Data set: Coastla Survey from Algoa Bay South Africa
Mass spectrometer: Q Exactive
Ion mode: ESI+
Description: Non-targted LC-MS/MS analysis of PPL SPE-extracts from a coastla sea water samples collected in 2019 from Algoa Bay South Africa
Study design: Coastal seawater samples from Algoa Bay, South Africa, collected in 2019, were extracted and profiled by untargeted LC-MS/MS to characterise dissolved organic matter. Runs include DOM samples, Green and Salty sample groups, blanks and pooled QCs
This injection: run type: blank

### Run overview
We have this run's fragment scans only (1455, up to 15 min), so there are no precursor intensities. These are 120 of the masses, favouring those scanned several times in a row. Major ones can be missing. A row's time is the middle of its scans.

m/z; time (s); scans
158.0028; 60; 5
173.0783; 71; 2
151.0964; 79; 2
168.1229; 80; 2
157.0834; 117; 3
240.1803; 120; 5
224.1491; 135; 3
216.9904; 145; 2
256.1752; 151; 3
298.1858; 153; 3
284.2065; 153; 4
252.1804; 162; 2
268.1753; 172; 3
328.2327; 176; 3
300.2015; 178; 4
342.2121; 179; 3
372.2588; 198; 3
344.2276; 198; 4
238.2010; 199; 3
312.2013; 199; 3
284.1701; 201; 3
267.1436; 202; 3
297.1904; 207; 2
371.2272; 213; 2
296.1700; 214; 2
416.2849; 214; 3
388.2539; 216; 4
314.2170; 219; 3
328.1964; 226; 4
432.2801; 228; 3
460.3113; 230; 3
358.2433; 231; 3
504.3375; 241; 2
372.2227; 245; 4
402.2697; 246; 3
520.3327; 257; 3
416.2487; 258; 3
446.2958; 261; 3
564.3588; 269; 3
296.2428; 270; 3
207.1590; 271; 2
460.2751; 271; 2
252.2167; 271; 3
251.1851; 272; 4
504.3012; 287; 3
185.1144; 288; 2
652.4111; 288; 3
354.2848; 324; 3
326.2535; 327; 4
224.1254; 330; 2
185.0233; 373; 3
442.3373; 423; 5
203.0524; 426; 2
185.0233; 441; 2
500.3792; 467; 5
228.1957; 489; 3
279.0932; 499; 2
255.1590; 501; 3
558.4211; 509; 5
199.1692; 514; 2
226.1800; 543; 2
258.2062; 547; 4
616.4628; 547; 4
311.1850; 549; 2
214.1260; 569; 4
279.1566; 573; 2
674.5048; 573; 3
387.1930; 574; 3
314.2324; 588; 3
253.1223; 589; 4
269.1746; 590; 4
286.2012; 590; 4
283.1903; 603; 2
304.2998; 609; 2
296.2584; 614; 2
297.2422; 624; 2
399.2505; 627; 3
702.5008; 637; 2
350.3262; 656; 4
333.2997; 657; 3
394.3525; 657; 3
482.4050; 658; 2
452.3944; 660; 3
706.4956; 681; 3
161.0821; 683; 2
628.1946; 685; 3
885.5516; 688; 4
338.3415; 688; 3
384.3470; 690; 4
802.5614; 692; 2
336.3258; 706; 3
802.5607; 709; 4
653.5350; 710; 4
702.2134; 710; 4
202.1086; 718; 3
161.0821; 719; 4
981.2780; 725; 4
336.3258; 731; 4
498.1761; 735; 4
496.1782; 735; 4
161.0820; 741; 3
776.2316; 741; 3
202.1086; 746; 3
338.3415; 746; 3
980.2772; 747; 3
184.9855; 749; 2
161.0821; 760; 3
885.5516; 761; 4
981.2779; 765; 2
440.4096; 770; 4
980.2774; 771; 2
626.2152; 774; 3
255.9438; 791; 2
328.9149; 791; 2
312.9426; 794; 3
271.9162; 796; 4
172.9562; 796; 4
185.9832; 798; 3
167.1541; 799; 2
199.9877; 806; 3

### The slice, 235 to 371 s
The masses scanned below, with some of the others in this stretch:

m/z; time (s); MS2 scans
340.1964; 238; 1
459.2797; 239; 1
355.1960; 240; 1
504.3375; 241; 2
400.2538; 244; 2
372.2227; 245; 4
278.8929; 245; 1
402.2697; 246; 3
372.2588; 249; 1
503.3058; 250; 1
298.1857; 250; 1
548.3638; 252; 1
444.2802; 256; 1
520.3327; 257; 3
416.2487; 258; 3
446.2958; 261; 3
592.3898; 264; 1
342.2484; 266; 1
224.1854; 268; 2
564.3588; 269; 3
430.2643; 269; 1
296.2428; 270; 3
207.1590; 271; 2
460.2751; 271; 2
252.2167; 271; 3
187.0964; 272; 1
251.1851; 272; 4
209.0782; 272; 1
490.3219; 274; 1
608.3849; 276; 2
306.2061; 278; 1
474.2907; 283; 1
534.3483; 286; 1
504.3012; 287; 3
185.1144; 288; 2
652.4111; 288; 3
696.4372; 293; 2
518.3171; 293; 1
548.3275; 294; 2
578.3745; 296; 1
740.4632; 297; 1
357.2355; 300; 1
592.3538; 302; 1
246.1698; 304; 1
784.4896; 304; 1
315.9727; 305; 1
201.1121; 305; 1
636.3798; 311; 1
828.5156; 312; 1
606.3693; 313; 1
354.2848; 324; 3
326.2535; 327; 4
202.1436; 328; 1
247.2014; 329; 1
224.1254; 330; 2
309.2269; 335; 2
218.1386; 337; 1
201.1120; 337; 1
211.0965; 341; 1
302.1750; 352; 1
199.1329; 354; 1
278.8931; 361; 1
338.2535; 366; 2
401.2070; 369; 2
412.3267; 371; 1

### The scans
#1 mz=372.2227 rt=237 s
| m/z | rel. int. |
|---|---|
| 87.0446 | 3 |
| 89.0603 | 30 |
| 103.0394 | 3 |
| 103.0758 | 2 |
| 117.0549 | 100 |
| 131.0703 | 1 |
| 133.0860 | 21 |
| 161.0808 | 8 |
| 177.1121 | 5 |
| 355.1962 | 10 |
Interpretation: Likely COC(=O)COCCOCCOCCOCCOCCOCCO (C15H30O9, [M+NH4]+). Class: Carboxylic acids and derivatives.
Ranked candidates for C15H30O9 [M+NH4]+:
  0.73 COC(=O)COCCOCCOCCOCCOCCOCCO
  0.05 O=C(O)CCOCCOCCOCCOCCOCCOCCO
  0.22 something else
Assigned peaks:
  89.0603 = C4H9O2+
  117.0549 = C5H9O3+
  133.0860 = C6H13O3+
  161.0808 = C7H13O4+
  177.1121 = C8H17O4+

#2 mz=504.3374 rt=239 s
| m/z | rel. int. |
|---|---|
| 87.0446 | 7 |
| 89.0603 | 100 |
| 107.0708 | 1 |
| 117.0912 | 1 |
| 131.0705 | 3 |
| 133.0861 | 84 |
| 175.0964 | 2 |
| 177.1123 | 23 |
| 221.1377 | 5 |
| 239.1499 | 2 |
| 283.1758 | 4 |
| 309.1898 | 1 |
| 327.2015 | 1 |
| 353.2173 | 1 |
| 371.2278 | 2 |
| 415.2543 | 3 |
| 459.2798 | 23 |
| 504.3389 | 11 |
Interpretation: Likely formula C22H46O11 ([M+NH4]+, ion C22H50NO11+). Class: Organooxygen compounds.
Ranked candidates for C22H46O11 [M+NH4]+:
  0.62 CCOCCOCCOCCOCCOCCOCCOCCOCCOCCOCCO
  0.03 OCCOCCOCCOCCOCCCCOCCOCCOCCOCCOCCO
  0.35 something else
Assigned peaks:
  87.0446 = C4H7O2+
  89.0603 = C4H9O2+
  133.0861 = C6H13O3+
  177.1123 = C8H17O4+
  283.1758 = C12H27O7+
  504.3389 = C22H50NO11+ precursor

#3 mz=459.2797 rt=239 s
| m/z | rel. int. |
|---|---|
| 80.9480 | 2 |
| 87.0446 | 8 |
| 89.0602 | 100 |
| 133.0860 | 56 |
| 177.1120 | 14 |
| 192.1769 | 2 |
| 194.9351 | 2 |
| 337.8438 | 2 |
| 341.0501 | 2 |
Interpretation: [M+H]+ of C20H42O11: decaethylene glycol, OCCOCCOCCOCCOCCOCCOCCOCCOCCOCCO. Class: Organooxygen compounds.
Ranked candidates for C20H42O11 [M+H]+:
  0.91 decaethylene glycol, OCCOCCOCCOCCOCCOCCOCCOCCOCCOCCO
  0.09 something else
Assigned peaks:
  87.0446 = C4H7O2+
  89.0602 = C4H9O2+
  133.0860 = C6H13O3+
  177.1120 = C8H17O4+

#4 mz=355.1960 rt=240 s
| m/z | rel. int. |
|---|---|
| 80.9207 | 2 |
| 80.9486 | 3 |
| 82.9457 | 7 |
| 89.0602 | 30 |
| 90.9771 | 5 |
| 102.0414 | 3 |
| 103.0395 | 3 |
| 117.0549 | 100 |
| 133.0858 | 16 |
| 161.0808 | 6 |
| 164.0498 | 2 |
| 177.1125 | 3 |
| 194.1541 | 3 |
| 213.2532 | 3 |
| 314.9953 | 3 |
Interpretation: Comes out with scan 1, and the two masses fit one molecule, C15H30O9, as [M+NH4]+ there and [M+H]+ here. Tentatively COC(=O)COCCOCCOCCOCCOCCOCCO (C15H30O9, [M+H]+). Class: Carboxylic acids and derivatives.
Ranked candidates for C15H30O9 [M+H]+:
  0.60 COC(=O)COCCOCCOCCOCCOCCOCCO
  0.40 something else
Assigned peaks:
  89.0602 = C4H9O2+
  117.0549 = C5H9O3+
  133.0858 = C6H13O3+
  161.0808 = C7H13O4+

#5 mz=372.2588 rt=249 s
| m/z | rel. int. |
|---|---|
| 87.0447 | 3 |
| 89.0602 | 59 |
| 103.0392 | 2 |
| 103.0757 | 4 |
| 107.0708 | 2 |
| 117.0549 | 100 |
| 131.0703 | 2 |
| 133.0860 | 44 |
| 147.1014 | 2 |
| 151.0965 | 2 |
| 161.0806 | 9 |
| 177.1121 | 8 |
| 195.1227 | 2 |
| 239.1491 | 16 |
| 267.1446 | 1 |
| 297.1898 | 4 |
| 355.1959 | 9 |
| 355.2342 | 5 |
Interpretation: Likely formula C16H34O8 ([M+NH4]+, ion C16H38NO8+).
Assigned peaks:
  89.0602 = C4H9O2+
  103.0757 = C5H11O2+
  117.0549 = C5H9O3+
  133.0860 = C6H13O3+
  161.0806 = C7H13O4+
  177.1121 = C8H17O4+
  239.1491 = C10H23O6+
  355.2342 = C16H35O8+ (loss of NH3)

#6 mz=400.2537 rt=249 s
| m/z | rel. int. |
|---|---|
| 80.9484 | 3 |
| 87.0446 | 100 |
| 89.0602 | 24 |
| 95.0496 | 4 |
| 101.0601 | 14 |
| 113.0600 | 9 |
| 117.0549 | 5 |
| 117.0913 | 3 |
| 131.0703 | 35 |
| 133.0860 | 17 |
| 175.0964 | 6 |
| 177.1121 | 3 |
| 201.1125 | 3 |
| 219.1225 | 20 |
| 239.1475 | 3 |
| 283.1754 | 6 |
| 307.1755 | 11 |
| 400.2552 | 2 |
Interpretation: Likely formula C17H34O9 ([M+NH4]+, ion C17H38NO9+).
Assigned peaks:
  87.0446 = C4H7O2+
  89.0602 = C4H9O2+
  101.0601 = C5H9O2+
  113.0600 = C6H9O2+
  117.0549 = C5H9O3+
  131.0703 = C6H11O3+
  133.0860 = C6H13O3+
  175.0964 = C8H15O4+
  219.1225 = C10H19O5+
  283.1754 = C12H27O7+
  307.1755 = C14H27O7+
  400.2552 = C17H38NO9+ precursor

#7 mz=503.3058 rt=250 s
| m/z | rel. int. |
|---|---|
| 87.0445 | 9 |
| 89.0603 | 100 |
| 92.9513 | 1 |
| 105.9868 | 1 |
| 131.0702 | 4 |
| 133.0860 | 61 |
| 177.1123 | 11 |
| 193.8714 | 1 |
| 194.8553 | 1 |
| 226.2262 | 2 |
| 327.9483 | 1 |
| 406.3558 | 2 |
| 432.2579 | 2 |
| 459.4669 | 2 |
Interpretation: Putatively undecaethylene glycol (C22H46O12, [M+H]+): OCCOCCOCCOCCOCCOCCOCCOCCOCCOCCOCCO. Compound class: Organic oxygen compounds / Organooxygen compounds.
Assigned peaks:
  87.0445 = C4H7O2+
  89.0603 = C4H9O2+
  131.0702 = C6H11O3+
  133.0860 = C6H13O3+
  177.1123 = C8H17O4+

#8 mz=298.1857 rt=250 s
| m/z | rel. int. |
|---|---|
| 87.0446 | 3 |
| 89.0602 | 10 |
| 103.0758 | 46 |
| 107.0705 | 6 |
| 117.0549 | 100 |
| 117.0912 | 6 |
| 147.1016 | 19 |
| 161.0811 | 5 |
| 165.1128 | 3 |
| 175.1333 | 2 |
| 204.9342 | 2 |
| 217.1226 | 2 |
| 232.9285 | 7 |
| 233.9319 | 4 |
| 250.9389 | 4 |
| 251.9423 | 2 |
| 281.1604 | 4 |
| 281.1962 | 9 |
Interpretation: Likely formula C12H24O7 ([M+NH4]+, ion C12H28NO7+).
Assigned peaks:
  89.0602 = C4H9O2+
  103.0758 = C5H11O2+
  107.0705 = C4H11O3+
  117.0549 = C5H9O3+
  117.0912 = C6H13O2+
  147.1016 = C7H15O3+
  161.0811 = C7H13O4+
  281.1604 = C12H25O7+ (loss of NH3)

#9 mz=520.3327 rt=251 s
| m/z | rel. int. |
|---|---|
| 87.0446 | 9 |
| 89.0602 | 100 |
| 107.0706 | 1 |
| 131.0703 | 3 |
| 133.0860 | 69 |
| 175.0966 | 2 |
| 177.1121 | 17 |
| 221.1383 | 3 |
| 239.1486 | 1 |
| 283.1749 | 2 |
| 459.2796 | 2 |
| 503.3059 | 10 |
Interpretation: [M+NH4]+ of undecaethylene glycol (C22H46O12); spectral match. OCCOCCOCCOCCOCCOCCOCCOCCOCCOCCOCCO. (Organooxygen compounds).
Assigned peaks:
  87.0446 = C4H7O2+
  89.0602 = C4H9O2+
  131.0703 = C6H11O3+
  133.0860 = C6H13O3+
  175.0966 = C8H15O4+
  177.1121 = C8H17O4+
  221.1383 = C10H21O5+

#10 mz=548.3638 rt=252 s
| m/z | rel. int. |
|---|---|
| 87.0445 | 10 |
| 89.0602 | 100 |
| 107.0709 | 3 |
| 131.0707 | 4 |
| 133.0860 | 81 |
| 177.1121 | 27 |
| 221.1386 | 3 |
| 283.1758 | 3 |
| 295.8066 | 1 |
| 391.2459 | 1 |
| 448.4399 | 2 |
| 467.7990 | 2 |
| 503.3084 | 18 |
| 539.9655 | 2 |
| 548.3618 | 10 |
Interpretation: Likely formula C24H50O12 ([M+NH4]+, ion C24H54NO12+). Class: Organooxygen compounds.
Ranked candidates for C24H50O12 [M+NH4]+:
  0.13 CCOCCOCCOCCOCCOCCOCCOCCOCCOCCOCCOCCO (in silico)
  0.87 something else
Assigned peaks:
  87.0445 = C4H7O2+
  89.0602 = C4H9O2+
  133.0860 = C6H13O3+
  177.1121 = C8H17O4+
  503.3084 = C22H47O12+ (loss of C2H7N)
  548.3618 = C24H54NO12+ precursor

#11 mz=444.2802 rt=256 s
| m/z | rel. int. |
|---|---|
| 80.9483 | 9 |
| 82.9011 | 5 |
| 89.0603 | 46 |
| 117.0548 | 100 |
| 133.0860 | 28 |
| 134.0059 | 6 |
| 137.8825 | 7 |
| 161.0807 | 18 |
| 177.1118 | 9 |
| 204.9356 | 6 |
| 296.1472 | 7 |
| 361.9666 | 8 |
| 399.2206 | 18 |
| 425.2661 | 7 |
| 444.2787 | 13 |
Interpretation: Likely formula C19H38O10 ([M+NH4]+, ion C19H42NO10+). Class: Carboxylic acids and derivatives.
Assigned peaks:
  89.0603 = C4H9O2+
  117.0548 = C5H9O3+
  133.0860 = C6H13O3+
  161.0807 = C7H13O4+
  177.1118 = C8H17O4+
  444.2787 = C19H42NO10+ precursor

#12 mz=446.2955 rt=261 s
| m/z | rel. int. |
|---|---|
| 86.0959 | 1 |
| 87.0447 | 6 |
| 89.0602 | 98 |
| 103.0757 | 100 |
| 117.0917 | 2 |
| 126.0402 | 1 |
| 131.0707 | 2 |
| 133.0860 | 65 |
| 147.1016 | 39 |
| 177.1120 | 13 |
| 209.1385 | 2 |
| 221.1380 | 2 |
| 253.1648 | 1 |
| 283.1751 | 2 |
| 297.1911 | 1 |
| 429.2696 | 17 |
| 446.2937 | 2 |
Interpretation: Likely formula C19H40O10 ([M+NH4]+, ion C19H44NO10+). Class: Organooxygen compounds.
Ranked candidates for C19H40O10 [M+NH4]+:
  0.50 nonaethylene glycol monomethyl ether, COCCOCCOCCOCCOCCOCCOCCOCCOCCO
  0.50 something else
Assigned peaks:
  87.0447 = C4H7O2+
  89.0602 = C4H9O2+
  103.0757 = C5H11O2+
  133.0860 = C6H13O3+
  147.1016 = C7H15O3+
  177.1120 = C8H17O4+
  429.2696 = C19H41O10+ (loss of NH3)
  446.2937 = C19H44NO10+ precursor

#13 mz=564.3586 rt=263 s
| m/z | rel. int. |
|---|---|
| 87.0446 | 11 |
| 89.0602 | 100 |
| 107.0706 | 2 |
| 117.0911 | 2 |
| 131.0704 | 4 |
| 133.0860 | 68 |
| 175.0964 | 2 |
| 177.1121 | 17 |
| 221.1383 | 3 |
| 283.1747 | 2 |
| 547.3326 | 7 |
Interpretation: [M+NH4]+ of dodecaethylene glycol (C24H50O13); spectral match. OCCOCCOCCOCCOCCOCCOCCOCCOCCOCCOCCOCCO. Compound class: Organic oxygen compounds / Organooxygen compounds.
Assigned peaks:
  87.0446 = C4H7O2+
  89.0602 = C4H9O2+
  117.0911 = C6H13O2+
  131.0704 = C6H11O3+
  133.0860 = C6H13O3+
  175.0964 = C8H15O4+
  177.1121 = C8H17O4+
  221.1383 = C10H21O5+
  547.3326 = C24H51O13+ (loss of NH3)

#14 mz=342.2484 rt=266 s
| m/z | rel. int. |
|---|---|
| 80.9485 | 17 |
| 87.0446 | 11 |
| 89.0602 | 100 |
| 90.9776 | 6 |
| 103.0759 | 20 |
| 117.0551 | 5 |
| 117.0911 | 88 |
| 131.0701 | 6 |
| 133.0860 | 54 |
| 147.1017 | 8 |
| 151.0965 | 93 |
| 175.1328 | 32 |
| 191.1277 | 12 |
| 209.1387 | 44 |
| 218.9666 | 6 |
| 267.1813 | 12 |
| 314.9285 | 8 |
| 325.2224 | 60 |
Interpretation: Likely formula C15H32O7 ([M+NH4]+, ion C15H36NO7+). Class: Organooxygen compounds.
Ranked candidates for C15H32O7 [M+NH4]+:
  0.06 OCCCOCCCOCCCOCCOCCOCCO (in silico)
  0.04 CC(O)COC(C)COC(C)COCCOCCOCCO (in silico)
  0.04 CC(CO)OCC(C)OCC(C)OCCOCCOCCO (in silico)
  0.86 something else
Assigned peaks:
  87.0446 = C4H7O2+
  89.0602 = C4H9O2+
  103.0759 = C5H11O2+
  117.0551 = C5H9O3+
  117.0911 = C6H13O2+
  131.0701 = C6H11O3+
  133.0860 = C6H13O3+
  147.1017 = C7H15O3+
  151.0965 = C6H15O4+
  175.1328 = C9H19O3+
  209.1387 = C9H21O5+
  267.1813 = C12H27O6+ (loss of C3H9NO)
  325.2224 = C15H33O7+ (loss of NH3)

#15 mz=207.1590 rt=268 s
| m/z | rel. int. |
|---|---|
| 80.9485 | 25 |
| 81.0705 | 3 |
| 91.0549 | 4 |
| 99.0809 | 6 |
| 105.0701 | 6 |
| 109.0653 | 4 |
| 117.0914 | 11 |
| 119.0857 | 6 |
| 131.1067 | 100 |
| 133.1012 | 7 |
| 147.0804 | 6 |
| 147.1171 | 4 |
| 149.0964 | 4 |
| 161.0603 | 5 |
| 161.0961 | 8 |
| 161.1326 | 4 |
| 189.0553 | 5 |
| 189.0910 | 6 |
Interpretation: Likely formula C10H22O4 ([M+H]+, ion C10H23O4+). Class: Organooxygen compounds.
Assigned peaks:
  99.0809 = C6H11O+
  105.0701 = C8H9+
  109.0653 = C7H9O+
  117.0914 = C6H13O2+ (loss of C4H10O2)
  119.0857 = C9H11+
  131.1067 = C7H15O2+ (loss of C3H8O2)

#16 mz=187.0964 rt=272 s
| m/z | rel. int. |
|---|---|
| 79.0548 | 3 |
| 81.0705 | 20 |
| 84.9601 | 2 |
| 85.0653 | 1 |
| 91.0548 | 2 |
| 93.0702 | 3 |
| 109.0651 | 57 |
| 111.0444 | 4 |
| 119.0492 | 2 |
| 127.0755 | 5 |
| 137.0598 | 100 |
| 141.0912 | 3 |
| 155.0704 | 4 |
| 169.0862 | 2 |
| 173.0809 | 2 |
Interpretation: The ion is C9H15O4+.
Assigned peaks:
  81.0705 = C6H9+
  109.0651 = C7H9O+ (loss of C2H6O3)
  111.0444 = C6H7O2+ (loss of C3H8O2)
  127.0755 = C7H11O2+ (loss of C2H4O2)
  137.0598 = C8H9O2+

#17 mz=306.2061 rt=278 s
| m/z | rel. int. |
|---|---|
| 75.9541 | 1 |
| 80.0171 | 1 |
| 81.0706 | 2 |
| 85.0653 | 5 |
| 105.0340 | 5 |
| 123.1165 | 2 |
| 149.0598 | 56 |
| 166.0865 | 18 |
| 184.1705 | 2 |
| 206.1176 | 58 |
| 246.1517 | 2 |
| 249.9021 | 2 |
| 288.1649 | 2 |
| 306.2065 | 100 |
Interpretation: Likely formula C18H27NO3 ([M+H]+, ion C18H28NO3+). Class: Benzene and substituted derivatives.
Ranked candidates for C18H27NO3 [M+H]+:
  0.20 CC1(C)CC(O)CC(C)(C)N1CCOC(=O)c1ccccc1 (in silico)
  0.80 something else
Assigned peaks:
  85.0653 = C5H9O+
  105.0340 = C7H5O+
  149.0598 = C9H9O2+
  166.0865 = C9H12NO2+
  206.1176 = C12H16NO2+
  306.2065 = C18H28NO3+ precursor

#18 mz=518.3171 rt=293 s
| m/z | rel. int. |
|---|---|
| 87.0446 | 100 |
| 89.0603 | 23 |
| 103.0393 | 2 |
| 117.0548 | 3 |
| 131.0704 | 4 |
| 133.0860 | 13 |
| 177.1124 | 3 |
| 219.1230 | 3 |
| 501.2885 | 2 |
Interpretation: Likely formula C22H44O12 ([M+NH4]+, ion C22H48NO12+). Class: Carboxylic acids and derivatives.
Ranked candidates for C22H44O12 [M+NH4]+:
  0.21 CC(=O)OCCOCCOCCOCCOCCOCCOCCOCCOCCOCCO (in silico)
  0.03 COC(=O)CCOCCOCCOCCOCCOCCOCCOCCOCCOCCO
  0.76 something else
Assigned peaks:
  87.0446 = C4H7O2+
  89.0603 = C4H9O2+
  131.0704 = C6H11O3+
  133.0860 = C6H13O3+

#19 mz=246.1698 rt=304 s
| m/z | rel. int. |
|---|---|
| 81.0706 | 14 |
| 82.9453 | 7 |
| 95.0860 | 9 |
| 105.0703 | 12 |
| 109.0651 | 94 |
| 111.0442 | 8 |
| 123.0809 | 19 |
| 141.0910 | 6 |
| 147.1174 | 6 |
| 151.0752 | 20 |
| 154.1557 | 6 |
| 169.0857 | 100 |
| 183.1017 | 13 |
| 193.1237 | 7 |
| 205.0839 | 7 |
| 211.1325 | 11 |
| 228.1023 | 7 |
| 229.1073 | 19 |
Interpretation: Likely formula C12H20O4 ([M+NH4]+, ion C12H24NO4+).
Assigned peaks:
  81.0706 = C6H9+
  95.0860 = C7H11+
  105.0703 = C8H9+
  109.0651 = C7H9O+
  111.0442 = C6H7O2+
  123.0809 = C8H11O+
  141.0910 = C8H13O2+
  147.1174 = C11H15+
  151.0752 = C9H11O2+
  169.0857 = C9H13O3+
  183.1017 = C10H15O3+
  193.1237 = C12H17O2+ (loss of 2 H2O + NH3)

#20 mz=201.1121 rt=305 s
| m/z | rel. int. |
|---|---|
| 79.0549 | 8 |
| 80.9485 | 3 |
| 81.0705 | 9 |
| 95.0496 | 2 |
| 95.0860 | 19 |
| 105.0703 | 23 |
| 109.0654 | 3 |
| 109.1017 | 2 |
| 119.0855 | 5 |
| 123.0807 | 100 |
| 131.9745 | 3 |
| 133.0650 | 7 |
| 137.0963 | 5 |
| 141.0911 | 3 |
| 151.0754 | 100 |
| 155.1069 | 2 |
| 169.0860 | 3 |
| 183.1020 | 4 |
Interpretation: The ion is C10H17O4+.
Assigned peaks:
  79.0549 = C6H7+
  81.0705 = C6H9+
  95.0860 = C7H11+
  105.0703 = C8H9+
  119.0855 = C9H11+
  123.0807 = C8H11O+ (loss of C2H6O3)
  133.0650 = C9H9O+
  137.0963 = C9H13O+ (loss of CH2O2 + H2O)
  151.0754 = C9H11O2+
  183.1020 = C10H15O3+ (loss of H2O)

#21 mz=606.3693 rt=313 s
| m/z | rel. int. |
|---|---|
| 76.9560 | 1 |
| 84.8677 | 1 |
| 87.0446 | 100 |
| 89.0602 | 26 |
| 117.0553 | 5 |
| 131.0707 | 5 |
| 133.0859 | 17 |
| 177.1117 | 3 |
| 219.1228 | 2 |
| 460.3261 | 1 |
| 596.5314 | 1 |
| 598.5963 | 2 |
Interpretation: Likely formula C26H52O14 ([M+NH4]+, ion C26H56NO14+). Class: Carboxylic acids and derivatives.
Ranked candidates for C26H52O14 [M+NH4]+:
  0.23 CC(=O)OCCOCCOCCOCCOCCOCCOCCOCCOCCOCCOCCOCCO (in silico)
  0.77 something else
Assigned peaks:
  87.0446 = C4H7O2+
  89.0602 = C4H9O2+
  117.0553 = C5H9O3+
  131.0707 = C6H11O3+
  133.0859 = C6H13O3+

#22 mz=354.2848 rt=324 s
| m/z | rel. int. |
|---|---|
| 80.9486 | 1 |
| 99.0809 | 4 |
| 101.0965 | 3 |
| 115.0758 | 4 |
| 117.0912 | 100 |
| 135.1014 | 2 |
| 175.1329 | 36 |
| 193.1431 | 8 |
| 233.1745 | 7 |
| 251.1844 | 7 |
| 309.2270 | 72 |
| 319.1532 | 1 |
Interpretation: Likely formula C17H36O6 ([M+NH4]+, ion C17H40NO6+). Class: Organooxygen compounds.
Ranked candidates for C17H36O6 [M+NH4]+:
  0.43 CCOCC(C)OCC(C)OCC(C)OCC(C)OCC(C)O
  0.11 CCOC(C)COC(C)COC(C)COC(C)COC(C)CO
  0.03 CCOCCCOCCCOCCCOCCCOCCCO (in silico)
  0.43 something else
Assigned peaks:
  115.0758 = C6H11O2+
  117.0912 = C6H13O2+
  175.1329 = C9H19O3+
  193.1431 = C9H21O4+

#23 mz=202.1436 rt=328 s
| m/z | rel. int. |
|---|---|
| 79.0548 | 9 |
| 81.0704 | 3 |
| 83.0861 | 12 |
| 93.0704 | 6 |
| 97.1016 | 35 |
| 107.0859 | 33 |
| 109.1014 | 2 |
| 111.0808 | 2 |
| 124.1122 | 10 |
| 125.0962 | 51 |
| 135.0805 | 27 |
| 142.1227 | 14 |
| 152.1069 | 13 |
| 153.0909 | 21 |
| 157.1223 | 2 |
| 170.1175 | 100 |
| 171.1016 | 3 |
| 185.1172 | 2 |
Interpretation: The ion is C10H20NO3+. Class: Fatty Acyls.
Assigned peaks:
  79.0548 = C6H7+
  83.0861 = C6H11+
  93.0704 = C7H9+
  97.1016 = C7H13+
  107.0859 = C8H11+
  124.1122 = C8H14N+ (loss of C2H6O3)
  125.0962 = C8H13O+ (loss of C2H7NO2)
  135.0805 = C9H11O+
  142.1227 = C8H16NO+ (loss of C2H4O2)
  152.1069 = C9H14NO+
  153.0909 = C9H13O2+
  170.1175 = C9H16NO2+ (loss of CH4O)

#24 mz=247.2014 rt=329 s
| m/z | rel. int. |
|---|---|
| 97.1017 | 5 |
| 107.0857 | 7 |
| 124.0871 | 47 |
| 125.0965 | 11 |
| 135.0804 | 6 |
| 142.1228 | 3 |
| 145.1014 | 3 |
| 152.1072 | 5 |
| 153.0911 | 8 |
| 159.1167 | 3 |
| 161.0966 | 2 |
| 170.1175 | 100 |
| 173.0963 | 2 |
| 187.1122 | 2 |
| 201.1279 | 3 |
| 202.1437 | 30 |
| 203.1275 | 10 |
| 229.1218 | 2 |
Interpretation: Tentative composition C12H27N2O3+.
Assigned peaks:
  97.1017 = C7H13+
  107.0857 = C8H11+
  125.0965 = C8H13O+
  135.0804 = C9H11O+
  152.1072 = C9H14NO+
  170.1175 = C9H16NO2+
  202.1437 = C10H20NO3+ (loss of C2H7N)

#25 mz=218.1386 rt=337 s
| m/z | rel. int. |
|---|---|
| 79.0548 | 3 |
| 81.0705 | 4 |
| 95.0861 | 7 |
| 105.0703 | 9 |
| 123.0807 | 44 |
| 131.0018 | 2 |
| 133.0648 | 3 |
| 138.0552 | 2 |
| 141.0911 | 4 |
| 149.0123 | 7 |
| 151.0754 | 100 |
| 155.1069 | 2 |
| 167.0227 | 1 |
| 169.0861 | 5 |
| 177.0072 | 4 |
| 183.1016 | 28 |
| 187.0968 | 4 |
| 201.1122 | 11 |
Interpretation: The ion is C10H20NO4+.
Assigned peaks:
  81.0705 = C6H9+
  95.0861 = C7H11+
  105.0703 = C8H9+
  123.0807 = C8H11O+
  141.0911 = C8H13O2+ (loss of C2H7NO2)
  151.0754 = C9H11O2+
  169.0861 = C9H13O3+
  183.1016 = C10H15O3+ (loss of H2O + NH3)
  187.0968 = C9H15O4+ (loss of CH5N)
  201.1122 = C10H17O4+ (loss of NH3)

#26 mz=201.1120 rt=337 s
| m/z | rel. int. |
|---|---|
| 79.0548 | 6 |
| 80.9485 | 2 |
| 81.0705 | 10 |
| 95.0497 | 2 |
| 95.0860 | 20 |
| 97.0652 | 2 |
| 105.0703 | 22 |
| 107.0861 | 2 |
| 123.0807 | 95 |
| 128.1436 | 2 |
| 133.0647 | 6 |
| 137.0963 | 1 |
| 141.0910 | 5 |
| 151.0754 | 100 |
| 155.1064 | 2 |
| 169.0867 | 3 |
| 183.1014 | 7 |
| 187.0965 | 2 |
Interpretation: The ion is C10H17O4+.
Assigned peaks:
  79.0548 = C6H7+
  81.0705 = C6H9+
  95.0860 = C7H11+
  105.0703 = C8H9+
  123.0807 = C8H11O+ (loss of C2H6O3)
  133.0647 = C9H9O+
  141.0910 = C8H13O2+ (loss of C2H4O2)
  151.0754 = C9H11O2+
  183.1014 = C10H15O3+ (loss of H2O)

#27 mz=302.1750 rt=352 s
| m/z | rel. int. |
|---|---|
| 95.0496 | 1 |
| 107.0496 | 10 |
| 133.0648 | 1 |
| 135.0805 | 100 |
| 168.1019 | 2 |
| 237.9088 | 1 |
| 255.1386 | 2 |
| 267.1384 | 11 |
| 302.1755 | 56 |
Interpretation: The ion is C18H24NO3+. Class: Benzene and substituted derivatives.
Assigned peaks:
  107.0496 = C7H7O+
  135.0805 = C9H11O+
  267.1384 = C18H19O2+ (loss of H2O + NH3)
  302.1755 = C18H24NO3+ precursor

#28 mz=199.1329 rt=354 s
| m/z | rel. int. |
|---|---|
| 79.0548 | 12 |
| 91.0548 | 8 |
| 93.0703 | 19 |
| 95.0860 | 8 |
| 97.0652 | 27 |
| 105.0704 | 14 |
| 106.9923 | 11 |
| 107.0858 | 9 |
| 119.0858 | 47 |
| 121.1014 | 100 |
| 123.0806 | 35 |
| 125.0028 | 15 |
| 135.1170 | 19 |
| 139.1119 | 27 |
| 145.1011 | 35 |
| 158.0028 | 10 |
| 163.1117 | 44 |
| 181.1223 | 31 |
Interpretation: Likely formula C11H18O3 ([M+H]+, ion C11H19O3+).
Assigned peaks:
  79.0548 = C6H7+
  91.0548 = C7H7+
  93.0703 = C7H9+
  95.0860 = C7H11+
  97.0652 = C6H9O+
  105.0704 = C8H9+
  107.0858 = C8H11+ (loss of C3H8O3)
  119.0858 = C9H11+
  121.1014 = C9H13+ (loss of C2H6O3)
  123.0806 = C8H11O+ (loss of C3H8O2)
  135.1170 = C10H15+ (loss of CH2O2 + H2O)
  139.1119 = C9H15O+ (loss of C2H4O2)
  145.1011 = C11H13+ (loss of 3 H2O)
  163.1117 = C11H15O+ (loss of 2 H2O)
  181.1223 = C11H17O2+ (loss of H2O)

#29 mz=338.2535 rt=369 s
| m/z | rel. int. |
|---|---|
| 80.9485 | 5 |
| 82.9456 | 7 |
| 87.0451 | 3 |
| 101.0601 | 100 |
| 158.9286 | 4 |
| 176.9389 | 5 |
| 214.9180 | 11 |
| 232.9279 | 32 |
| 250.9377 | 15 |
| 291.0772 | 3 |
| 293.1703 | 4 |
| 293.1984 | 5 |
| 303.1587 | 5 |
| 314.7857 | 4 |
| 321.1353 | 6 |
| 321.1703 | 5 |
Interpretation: Likely formula C16H32O6 ([M+NH4]+, ion C16H36NO6+).
Assigned peaks:
  101.0601 = C5H9O2+

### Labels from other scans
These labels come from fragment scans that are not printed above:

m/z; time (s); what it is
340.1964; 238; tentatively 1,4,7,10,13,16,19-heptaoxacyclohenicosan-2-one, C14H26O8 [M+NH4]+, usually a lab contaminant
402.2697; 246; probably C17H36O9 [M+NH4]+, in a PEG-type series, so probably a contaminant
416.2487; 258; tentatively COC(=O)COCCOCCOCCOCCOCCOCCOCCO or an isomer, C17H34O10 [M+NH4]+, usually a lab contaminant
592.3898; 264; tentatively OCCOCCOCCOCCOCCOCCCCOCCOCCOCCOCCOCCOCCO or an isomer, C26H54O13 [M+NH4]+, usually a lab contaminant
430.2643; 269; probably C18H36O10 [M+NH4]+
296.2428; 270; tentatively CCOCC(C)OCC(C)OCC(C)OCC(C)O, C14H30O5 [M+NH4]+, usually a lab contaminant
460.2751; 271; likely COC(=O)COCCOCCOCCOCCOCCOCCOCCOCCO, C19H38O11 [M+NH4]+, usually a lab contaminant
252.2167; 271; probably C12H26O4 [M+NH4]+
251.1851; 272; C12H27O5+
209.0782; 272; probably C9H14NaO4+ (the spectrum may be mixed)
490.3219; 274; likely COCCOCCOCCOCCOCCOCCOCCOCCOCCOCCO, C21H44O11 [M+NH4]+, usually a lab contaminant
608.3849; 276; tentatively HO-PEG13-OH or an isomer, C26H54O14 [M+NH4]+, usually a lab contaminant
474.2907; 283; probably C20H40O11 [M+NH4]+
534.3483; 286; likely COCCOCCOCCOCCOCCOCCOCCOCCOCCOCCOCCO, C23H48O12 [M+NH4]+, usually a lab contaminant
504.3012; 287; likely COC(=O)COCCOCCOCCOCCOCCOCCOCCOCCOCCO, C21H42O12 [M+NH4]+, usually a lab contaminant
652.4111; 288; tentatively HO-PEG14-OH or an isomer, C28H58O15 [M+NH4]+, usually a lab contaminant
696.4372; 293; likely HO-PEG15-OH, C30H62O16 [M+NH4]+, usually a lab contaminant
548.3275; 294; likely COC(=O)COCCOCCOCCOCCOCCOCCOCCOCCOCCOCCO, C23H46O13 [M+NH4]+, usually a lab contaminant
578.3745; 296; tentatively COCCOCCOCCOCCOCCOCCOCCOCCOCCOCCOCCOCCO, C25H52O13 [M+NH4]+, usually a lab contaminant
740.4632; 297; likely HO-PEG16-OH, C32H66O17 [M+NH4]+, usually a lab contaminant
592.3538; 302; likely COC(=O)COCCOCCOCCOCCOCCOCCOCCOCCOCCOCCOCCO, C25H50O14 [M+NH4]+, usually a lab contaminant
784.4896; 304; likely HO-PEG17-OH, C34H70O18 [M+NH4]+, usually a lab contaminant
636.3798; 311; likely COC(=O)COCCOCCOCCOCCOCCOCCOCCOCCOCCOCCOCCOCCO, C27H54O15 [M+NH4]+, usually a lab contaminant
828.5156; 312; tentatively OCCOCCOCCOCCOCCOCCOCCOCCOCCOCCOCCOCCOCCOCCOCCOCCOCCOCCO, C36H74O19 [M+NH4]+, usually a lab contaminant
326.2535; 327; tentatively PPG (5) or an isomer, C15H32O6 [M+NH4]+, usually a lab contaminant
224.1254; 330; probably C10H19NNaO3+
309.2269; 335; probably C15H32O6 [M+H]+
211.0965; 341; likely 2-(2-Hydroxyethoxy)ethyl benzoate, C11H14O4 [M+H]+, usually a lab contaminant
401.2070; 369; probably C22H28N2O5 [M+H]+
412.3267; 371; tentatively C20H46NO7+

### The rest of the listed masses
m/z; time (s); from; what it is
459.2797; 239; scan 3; decaethylene glycol, C20H42O11 [M+H]+, usually a lab contaminant
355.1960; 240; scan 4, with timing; probably [M+H]+ of the molecule that gives 372.2227 (likely COC(=O)COCCOCCOCCOCCOCCOCCO), usually a lab contaminant
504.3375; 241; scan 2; probably C22H46O11 [M+NH4]+, in a PEG-type series, so probably a contaminant
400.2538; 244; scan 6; probably C17H34O9 [M+NH4]+, in a PEG-type series, so probably a contaminant
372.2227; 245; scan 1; likely COC(=O)COCCOCCOCCOCCOCCOCCO, C15H30O9 [M+NH4]+, usually a lab contaminant
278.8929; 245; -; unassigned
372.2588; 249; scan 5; probably C16H34O8 [M+NH4]+
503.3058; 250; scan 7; putatively undecaethylene glycol, C22H46O12 [M+H]+, usually a lab contaminant
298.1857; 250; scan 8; probably C12H24O7 [M+NH4]+
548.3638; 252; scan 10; probably C24H50O12 [M+NH4]+, in a PEG-type series, so probably a contaminant
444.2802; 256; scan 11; probably C19H38O10 [M+NH4]+, in a PEG-type series, so probably a contaminant
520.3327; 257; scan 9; putatively undecaethylene glycol, C22H46O12 [M+NH4]+, usually a lab contaminant
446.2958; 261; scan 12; probably C19H40O10 [M+NH4]+, in a PEG-type series, so probably a contaminant
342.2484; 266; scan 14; probably C15H32O7 [M+NH4]+
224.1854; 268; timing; probably [M+NH4]+ of the molecule that gives 207.1590 (C10H22O4)
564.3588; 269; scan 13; putatively dodecaethylene glycol, C24H50O13 [M+NH4]+, usually a lab contaminant
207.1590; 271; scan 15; probably C10H22O4 [M+H]+
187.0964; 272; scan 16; C9H15O4+
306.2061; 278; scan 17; probably C18H27NO3 [M+H]+
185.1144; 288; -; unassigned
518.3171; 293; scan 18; probably C22H44O12 [M+NH4]+
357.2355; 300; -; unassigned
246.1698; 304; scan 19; probably C12H20O4 [M+NH4]+
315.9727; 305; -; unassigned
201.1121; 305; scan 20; C10H17O4+
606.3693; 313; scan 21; probably C26H52O14 [M+NH4]+
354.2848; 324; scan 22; probably C17H36O6 [M+NH4]+
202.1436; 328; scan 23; C10H20NO3+
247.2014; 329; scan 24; tentatively C12H27N2O3+
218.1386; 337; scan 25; C10H20NO4+
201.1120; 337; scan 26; C10H17O4+
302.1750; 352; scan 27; C18H24NO3+
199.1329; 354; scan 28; probably C11H18O3 [M+H]+
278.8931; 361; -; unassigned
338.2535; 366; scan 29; probably C16H32O6 [M+NH4]+

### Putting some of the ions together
- At 245 s, 2 masses probably come from one molecule, likely COC(=O)COCCOCCOCCOCCOCCOCCO (C15H30O9), usually a lab contaminant: 372.2227 [M+NH4]+ and 355.1960 [M+H]+.
- At 271 s, 2 masses probably come from one molecule, C10H22O4: 207.1590 [M+H]+ and 224.1854 [M+NH4]+.